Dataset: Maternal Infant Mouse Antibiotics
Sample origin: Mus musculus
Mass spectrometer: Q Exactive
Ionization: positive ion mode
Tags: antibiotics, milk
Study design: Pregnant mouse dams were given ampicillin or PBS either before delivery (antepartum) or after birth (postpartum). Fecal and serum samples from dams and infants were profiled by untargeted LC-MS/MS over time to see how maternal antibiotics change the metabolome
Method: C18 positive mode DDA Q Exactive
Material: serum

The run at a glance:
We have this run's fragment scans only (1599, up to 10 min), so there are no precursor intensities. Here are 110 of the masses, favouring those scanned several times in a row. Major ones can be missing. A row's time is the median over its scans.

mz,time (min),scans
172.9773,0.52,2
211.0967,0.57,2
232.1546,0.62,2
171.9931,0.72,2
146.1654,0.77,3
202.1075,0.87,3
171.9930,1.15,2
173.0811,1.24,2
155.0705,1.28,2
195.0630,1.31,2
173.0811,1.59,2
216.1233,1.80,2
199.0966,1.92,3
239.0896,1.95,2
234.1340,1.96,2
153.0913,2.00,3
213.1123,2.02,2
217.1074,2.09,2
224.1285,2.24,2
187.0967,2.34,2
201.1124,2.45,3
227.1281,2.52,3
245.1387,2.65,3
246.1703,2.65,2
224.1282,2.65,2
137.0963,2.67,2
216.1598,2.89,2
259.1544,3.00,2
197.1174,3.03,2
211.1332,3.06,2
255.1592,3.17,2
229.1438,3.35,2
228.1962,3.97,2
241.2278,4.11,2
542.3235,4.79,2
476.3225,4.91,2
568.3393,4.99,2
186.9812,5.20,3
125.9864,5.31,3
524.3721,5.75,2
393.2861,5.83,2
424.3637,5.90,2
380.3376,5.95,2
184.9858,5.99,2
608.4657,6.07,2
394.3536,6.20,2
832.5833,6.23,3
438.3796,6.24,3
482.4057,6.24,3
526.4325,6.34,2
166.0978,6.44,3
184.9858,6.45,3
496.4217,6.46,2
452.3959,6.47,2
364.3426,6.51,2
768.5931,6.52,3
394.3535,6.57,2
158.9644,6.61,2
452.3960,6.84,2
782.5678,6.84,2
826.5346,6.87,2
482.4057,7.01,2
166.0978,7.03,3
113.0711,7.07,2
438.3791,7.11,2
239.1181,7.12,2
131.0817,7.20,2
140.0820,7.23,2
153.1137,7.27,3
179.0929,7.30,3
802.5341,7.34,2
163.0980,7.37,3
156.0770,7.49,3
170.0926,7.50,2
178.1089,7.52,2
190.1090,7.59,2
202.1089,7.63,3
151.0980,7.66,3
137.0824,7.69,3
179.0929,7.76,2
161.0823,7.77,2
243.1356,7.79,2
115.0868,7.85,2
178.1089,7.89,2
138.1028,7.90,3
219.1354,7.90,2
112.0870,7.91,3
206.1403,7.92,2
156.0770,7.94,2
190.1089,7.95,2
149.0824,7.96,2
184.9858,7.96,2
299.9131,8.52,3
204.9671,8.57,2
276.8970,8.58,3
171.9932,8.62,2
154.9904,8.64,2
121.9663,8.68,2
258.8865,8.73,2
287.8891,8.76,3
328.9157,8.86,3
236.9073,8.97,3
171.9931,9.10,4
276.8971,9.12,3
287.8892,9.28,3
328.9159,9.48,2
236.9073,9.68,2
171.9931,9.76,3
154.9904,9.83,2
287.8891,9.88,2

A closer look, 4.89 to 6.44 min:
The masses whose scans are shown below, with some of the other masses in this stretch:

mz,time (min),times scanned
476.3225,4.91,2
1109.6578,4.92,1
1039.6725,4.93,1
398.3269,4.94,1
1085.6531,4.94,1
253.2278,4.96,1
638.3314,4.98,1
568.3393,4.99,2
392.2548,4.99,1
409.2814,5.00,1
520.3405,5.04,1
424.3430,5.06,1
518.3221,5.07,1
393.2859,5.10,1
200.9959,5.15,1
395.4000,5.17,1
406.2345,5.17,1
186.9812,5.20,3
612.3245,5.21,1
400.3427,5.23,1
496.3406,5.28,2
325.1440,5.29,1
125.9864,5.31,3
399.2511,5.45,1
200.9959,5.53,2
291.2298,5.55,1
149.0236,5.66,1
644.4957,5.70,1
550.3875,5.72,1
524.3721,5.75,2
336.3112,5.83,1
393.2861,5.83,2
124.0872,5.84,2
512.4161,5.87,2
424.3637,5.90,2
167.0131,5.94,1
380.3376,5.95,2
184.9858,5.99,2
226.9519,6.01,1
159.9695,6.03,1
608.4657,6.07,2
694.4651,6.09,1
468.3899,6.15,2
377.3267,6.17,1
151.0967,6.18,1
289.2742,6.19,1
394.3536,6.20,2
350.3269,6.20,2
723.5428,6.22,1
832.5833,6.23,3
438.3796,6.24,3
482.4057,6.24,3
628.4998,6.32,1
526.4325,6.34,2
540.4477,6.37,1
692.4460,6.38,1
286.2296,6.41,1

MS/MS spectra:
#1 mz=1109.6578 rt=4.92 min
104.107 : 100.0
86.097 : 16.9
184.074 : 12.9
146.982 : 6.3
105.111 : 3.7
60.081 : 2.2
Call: Best ion formula, uncertain: C56H100N2NaO14P2+.
Peak assignments:
- 86.097 C5H12N+
- 104.107 C5H14NO+
- 146.982 C2H5NaO4P+

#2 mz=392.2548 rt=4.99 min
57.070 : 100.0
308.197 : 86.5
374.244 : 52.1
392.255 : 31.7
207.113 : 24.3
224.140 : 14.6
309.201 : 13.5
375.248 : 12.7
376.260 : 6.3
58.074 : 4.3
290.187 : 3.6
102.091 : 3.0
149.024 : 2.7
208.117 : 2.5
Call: Ion C21H34N3O4+, likely [M+H]+ of C21H33N3O4; structure open.
Ranked candidates for C21H33N3O4 [M+H]+:
- CC(C)(C)C(=O)Nc1cc(NC(=O)C(C)(C)C)c(O)c(NC(=O)C(C)(C)C)c1 (in silico) (0.19)
- none of these (0.81)
Peak assignments:
- 57.070 C4H9+
- 207.113 C11H15N2O2+ loss of C10H19NO2
- 224.140 C11H18N3O2+ loss of C10H16O2
- 308.197 C16H26N3O3+ loss of C5H8O
- 374.244 C21H32N3O3+ loss of H2O
- 392.255 precursor

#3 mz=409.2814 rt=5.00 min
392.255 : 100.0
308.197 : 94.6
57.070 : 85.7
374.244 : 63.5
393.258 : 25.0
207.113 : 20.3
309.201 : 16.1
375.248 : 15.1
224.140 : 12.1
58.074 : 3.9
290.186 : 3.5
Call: Elutes with scan 2, and the two masses fit one molecule, C21H33N3O4, as [M+H]+ there and [M+NH4]+ here. The ion is then C21H37N4O4+.
Peak assignments:
- 57.070 C4H9+
- 207.113 C11H15N2O2+
- 224.140 C11H18N3O2+ loss of C10H19NO2
- 308.197 C16H26N3O3+ loss of C5H11NO
- 374.244 C21H32N3O3+ loss of H2O + NH3
- 392.255 C21H34N3O4+ loss of NH3

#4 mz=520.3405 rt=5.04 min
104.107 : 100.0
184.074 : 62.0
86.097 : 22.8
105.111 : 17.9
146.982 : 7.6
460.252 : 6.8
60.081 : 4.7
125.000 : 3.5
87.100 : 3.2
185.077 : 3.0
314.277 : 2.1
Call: A weak lead: LPC 18:2, C26H50NO7P, [M+H]+.
Peak assignments:
- 60.081 C3H10N+
- 86.097 C5H12N+
- 104.107 C5H14NO+
- 184.074 C5H15NO4P+

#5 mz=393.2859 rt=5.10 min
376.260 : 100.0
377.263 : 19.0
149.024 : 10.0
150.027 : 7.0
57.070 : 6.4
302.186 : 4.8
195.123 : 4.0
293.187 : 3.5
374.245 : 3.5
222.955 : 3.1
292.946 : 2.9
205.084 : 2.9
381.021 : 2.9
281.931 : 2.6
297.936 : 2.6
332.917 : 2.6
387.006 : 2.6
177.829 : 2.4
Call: Neutral losses: NH3 to 376.260. Tentative formulas, best first: C21H37N4O3+ 0.89. Top candidate: [M+H]+ of C21H36N4O3. Under C21H37N4O3+: fragments: 376.260 C21H34N3O3+, 149.024 C8H5O3+, 57.070 C4H9+. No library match.

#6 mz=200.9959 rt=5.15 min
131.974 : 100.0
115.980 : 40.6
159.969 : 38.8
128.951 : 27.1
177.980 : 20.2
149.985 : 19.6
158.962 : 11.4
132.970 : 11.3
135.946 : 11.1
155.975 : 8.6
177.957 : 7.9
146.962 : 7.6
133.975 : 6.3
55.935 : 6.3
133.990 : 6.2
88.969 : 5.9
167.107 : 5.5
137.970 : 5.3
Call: Reads as inorganic or metal-containing ion.

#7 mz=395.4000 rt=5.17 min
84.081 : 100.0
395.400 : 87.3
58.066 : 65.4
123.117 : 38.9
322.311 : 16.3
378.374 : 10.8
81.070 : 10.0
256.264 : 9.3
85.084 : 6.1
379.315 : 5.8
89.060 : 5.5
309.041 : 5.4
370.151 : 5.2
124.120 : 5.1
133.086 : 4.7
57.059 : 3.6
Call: Likely N-(2,2,6,6-tetramethylpiperidin-4-yl)hexadecanamide, CCCCCCCCCCCCCCCC(=O)NC1CC(C)(C)NC(C)(C)C1 or a close isomer (C25H50N2O, [M+H]+).
Peak assignments:
- 58.066 C3H8N+
- 81.070 C6H9+
- 84.081 C5H10N+
- 123.117 C9H15+
- 256.264 C16H34NO+ loss of C9H17N
- 322.311 C21H40NO+ loss of C4H11N
- 378.374 C25H48NO+ loss of NH3
- 395.400 precursor

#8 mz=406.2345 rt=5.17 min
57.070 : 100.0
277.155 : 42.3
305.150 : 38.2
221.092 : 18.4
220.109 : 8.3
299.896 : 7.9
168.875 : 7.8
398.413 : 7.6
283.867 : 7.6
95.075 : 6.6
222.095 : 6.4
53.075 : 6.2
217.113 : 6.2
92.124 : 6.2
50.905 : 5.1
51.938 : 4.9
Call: Best ion formula, uncertain: C21H32N3O5+.
Peak assignments:
- 57.070 C4H9+
- 221.092 C11H13N2O3+ loss of C10H19NO2
- 277.155 C15H21N2O3+ loss of C6H11NO2
- 305.150 C16H21N2O4+ loss of C5H11NO

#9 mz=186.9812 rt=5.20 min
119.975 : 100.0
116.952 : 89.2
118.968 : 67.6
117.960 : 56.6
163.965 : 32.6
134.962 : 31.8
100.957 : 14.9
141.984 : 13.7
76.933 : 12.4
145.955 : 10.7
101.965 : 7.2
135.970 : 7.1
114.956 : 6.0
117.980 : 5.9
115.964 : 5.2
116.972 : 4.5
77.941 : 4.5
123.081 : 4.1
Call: Reads as inorganic or metal-containing ion.

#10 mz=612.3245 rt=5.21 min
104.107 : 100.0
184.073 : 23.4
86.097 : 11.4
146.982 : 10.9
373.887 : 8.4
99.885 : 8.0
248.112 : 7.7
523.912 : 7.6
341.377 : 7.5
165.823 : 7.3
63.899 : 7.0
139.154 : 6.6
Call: Small ions: 104.107 C5H14NO+, 86.097 C5H12N+. Possible markers: 104.107 (choline). No confident formula. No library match.

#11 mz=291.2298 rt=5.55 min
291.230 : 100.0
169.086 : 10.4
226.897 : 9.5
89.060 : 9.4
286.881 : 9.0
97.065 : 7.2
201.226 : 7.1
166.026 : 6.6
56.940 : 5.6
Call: Composition C17H32NaO2+; not identified further. This ion alone may not settle the call.

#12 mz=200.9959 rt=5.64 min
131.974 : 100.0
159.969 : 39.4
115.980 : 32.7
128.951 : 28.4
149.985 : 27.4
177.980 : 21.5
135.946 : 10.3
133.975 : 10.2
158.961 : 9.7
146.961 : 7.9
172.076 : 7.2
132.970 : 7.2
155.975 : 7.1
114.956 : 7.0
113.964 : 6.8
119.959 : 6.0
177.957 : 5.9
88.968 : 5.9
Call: Reads as inorganic or metal-containing ion.

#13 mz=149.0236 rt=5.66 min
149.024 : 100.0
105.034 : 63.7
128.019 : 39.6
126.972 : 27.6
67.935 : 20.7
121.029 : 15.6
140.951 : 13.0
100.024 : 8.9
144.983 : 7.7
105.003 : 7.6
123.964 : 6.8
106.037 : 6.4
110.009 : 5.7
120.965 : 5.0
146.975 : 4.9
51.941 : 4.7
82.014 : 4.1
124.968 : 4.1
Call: Best ion formula, uncertain: C8H5O3+.

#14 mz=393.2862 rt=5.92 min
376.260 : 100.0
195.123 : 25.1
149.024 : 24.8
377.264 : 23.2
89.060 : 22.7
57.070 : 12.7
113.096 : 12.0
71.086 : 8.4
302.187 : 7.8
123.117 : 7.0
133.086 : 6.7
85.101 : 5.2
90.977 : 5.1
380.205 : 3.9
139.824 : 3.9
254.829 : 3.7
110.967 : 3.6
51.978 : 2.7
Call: Best ion formula, uncertain: C21H37N4O3+.
Ranked candidates for C21H33N3O3 [M+NH4]+:
- CC(C)(C)C(=O)Nc1cc(NC(=O)C(C)(C)C)cc(NC(=O)C(C)(C)C)c1 (0.25)
- none of these (0.75)
Peak assignments:
- 57.070 C4H9+
- 71.086 C5H11+
- 85.101 C6H13+
- 113.096 C7H13O+
- 123.117 C9H15+
- 149.024 C8H5O3+
- 376.260 C21H34N3O3+ loss of NH3

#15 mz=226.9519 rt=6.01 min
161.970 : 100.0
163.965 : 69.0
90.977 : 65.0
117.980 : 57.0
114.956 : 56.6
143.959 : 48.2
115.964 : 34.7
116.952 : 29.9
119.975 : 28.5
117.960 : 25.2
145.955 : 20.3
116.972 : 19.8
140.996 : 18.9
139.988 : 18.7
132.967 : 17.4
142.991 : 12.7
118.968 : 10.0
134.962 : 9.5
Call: Reads as salt cluster ion.

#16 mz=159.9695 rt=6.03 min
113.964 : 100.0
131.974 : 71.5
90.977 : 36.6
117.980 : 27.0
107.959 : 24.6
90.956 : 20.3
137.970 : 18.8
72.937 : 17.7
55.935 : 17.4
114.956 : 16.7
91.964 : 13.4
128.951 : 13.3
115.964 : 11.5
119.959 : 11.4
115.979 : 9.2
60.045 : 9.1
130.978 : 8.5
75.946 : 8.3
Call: Reads as inorganic or metal-containing ion. This scan alone may not settle the call.

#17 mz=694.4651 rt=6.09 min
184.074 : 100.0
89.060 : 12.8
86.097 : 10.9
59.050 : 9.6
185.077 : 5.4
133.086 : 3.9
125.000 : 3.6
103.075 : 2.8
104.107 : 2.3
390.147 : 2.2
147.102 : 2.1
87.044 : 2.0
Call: Likely the lipid PC 27:1;O2 (C35H69NO10P, [M]+).
Peak assignments:
- 59.050 C3H7O+
- 86.097 C5H12N+
- 184.074 C5H15NO4P+

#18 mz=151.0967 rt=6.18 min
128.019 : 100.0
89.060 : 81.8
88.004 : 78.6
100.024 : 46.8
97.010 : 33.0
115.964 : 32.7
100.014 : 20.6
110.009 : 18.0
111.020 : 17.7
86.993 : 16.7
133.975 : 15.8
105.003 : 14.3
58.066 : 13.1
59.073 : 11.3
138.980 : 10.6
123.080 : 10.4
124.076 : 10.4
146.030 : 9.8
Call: Composition C6H15O4+; not identified further. Some main peaks are unassigned, so the spectrum may be mixed.

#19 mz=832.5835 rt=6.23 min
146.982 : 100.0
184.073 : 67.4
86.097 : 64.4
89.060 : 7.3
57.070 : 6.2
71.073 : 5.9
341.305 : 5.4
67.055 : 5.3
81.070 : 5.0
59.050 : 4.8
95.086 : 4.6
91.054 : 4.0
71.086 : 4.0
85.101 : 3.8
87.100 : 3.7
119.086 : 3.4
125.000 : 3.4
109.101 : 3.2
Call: A weak lead: PC 38:4, C46H84NO8P, [M+Na]+.
Peak assignments:
- 57.070 C4H9+
- 59.050 C3H7O+
- 67.055 C5H7+
- 81.070 C6H9+
- 86.097 C5H12N+
- 95.086 C7H11+
- 146.982 C2H5NaO4P+
- 341.305 C21H41O3+

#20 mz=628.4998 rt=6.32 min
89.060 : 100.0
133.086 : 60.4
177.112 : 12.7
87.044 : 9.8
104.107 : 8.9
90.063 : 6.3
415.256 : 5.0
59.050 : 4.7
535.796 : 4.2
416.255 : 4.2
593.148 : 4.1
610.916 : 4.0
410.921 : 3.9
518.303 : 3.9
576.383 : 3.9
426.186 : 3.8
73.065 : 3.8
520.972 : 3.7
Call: [M+NH4]+ of C32H66O10; a weak lead is CCCCCCCCCCCCCCOCCOCCOCCOCCOCCOCCOCCOCCOCCO or something close to it.
Peak assignments:
- 59.050 C3H7O+
- 87.044 C4H7O2+
- 89.060 C4H9O2+
- 133.086 C6H13O3+
- 177.112 C8H17O4+
- 415.256 C18H39O10+

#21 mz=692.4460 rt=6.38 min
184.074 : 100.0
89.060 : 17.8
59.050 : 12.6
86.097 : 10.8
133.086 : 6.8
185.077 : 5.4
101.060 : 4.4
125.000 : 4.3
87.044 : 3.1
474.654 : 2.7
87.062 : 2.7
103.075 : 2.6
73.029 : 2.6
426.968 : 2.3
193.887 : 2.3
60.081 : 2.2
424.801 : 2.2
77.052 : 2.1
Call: Small ions: 133.086 C6H13O3+, 89.060 C4H9O2+, 86.097 C5H12N+, 59.050 C3H7O+. Possible markers: 89.060 (polyethylene glycol unit). Tentative formulas, best first: C35H63N3NaO9+ 0.31. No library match.

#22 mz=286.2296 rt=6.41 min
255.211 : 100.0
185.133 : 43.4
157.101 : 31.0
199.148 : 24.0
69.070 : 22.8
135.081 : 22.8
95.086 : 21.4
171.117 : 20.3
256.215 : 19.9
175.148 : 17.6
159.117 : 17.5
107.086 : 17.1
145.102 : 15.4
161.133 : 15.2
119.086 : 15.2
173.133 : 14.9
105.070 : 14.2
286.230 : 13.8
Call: Small ions: 173.133 C13H17+, 171.117 C13H15+, 161.133 C12H17+, 159.117 C12H15+, 157.101 C12H13+, 145.102 C11H13+, 119.086 C9H11+, 107.086 C8H11+, 105.070 C8H9+, 95.086 C7H11+, 69.070 C5H9+. No confident formula. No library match.

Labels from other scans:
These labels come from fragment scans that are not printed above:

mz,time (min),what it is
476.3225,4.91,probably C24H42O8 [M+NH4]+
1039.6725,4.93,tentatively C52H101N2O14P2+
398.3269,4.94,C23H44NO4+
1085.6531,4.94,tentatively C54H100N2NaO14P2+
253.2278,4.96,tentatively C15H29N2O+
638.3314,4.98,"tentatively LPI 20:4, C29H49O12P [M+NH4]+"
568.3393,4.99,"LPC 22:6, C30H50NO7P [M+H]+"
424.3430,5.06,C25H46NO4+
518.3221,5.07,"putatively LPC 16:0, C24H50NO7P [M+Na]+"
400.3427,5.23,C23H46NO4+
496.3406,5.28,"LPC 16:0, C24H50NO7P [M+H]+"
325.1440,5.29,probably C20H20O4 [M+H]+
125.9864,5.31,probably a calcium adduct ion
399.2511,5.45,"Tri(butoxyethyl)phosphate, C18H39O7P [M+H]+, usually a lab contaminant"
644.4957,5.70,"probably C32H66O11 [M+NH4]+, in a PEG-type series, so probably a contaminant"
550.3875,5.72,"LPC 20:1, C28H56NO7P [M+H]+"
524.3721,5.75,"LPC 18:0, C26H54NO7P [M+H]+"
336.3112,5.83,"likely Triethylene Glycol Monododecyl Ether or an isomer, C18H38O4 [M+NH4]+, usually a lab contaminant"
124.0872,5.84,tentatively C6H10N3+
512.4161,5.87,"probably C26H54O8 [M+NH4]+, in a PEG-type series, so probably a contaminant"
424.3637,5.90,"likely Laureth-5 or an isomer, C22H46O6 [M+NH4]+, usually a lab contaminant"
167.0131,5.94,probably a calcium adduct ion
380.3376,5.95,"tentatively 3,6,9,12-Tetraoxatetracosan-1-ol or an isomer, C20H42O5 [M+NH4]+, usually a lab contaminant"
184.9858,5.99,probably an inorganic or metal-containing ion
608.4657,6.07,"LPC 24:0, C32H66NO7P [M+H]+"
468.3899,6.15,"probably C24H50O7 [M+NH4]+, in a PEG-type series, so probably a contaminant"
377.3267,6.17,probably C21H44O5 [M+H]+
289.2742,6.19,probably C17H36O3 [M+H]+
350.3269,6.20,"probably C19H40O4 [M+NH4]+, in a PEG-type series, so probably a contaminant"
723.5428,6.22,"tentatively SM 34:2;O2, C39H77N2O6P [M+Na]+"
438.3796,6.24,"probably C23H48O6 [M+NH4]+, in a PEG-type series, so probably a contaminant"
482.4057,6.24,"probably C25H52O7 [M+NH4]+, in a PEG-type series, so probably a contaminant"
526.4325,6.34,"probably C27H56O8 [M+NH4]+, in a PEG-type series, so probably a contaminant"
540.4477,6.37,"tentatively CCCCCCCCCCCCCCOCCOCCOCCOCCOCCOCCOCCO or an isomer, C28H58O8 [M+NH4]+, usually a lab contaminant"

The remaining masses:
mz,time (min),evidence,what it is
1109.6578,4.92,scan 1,tentatively C56H100N2NaO14P2+
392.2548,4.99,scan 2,probably C21H33N3O4 [M+H]+
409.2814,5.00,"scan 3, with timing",probably [M+NH4]+ of the molecule that gives 392.2548 (C21H33N3O4)
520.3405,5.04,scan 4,"tentatively LPC 18:2, C26H50NO7P [M+H]+"
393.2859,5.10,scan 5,unlabelled
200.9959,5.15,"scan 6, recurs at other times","probably an inorganic or metal-containing ion (perhaps background, or a peak's tail)"
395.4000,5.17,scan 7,"likely N-(2,2,6,6-tetramethylpiperidin-4-yl)hexadecanamide or an isomer, C25H50N2O [M+H]+, usually a lab contaminant"
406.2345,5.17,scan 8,tentatively C21H32N3O5+
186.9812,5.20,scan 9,probably an inorganic or metal-containing ion
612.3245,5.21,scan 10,unlabelled
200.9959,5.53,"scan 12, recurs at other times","probably an inorganic or metal-containing ion (perhaps background, or a peak's tail)"
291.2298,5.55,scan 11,probably C17H32NaO2+
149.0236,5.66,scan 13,tentatively C8H5O3+
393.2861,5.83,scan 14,tentatively C21H37N4O3+
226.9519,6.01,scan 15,probably a salt cluster ion
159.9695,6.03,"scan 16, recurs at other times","probably an inorganic or metal-containing ion (perhaps background, or a peak's tail)"
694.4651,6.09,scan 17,"likely PC 27:1;O2, C35H69NO10P [M]+"
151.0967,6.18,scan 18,probably C6H15O4+ (the spectrum may be mixed)
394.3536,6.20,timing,probably [M+NH4]+ of the molecule that gives 377.3267 (C21H44O5)
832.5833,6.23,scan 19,"tentatively PC 38:4, C46H84NO8P [M+Na]+"
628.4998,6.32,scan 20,"tentatively CCCCCCCCCCCCCCOCCOCCOCCOCCOCCOCCOCCOCCOCCO or an isomer, C32H66O10 [M+NH4]+, usually a lab contaminant"
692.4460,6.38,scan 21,unlabelled
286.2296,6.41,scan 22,unlabelled

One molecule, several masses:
- At 4.99 min, 2 masses probably come from one molecule, C21H33N3O4: 392.2548 [M+H]+ and 409.2814 [M+NH4]+.
- At 6.17 min, 2 masses probably come from one molecule, C21H44O5: 377.3267 [M+H]+ and 394.3536 [M+NH4]+.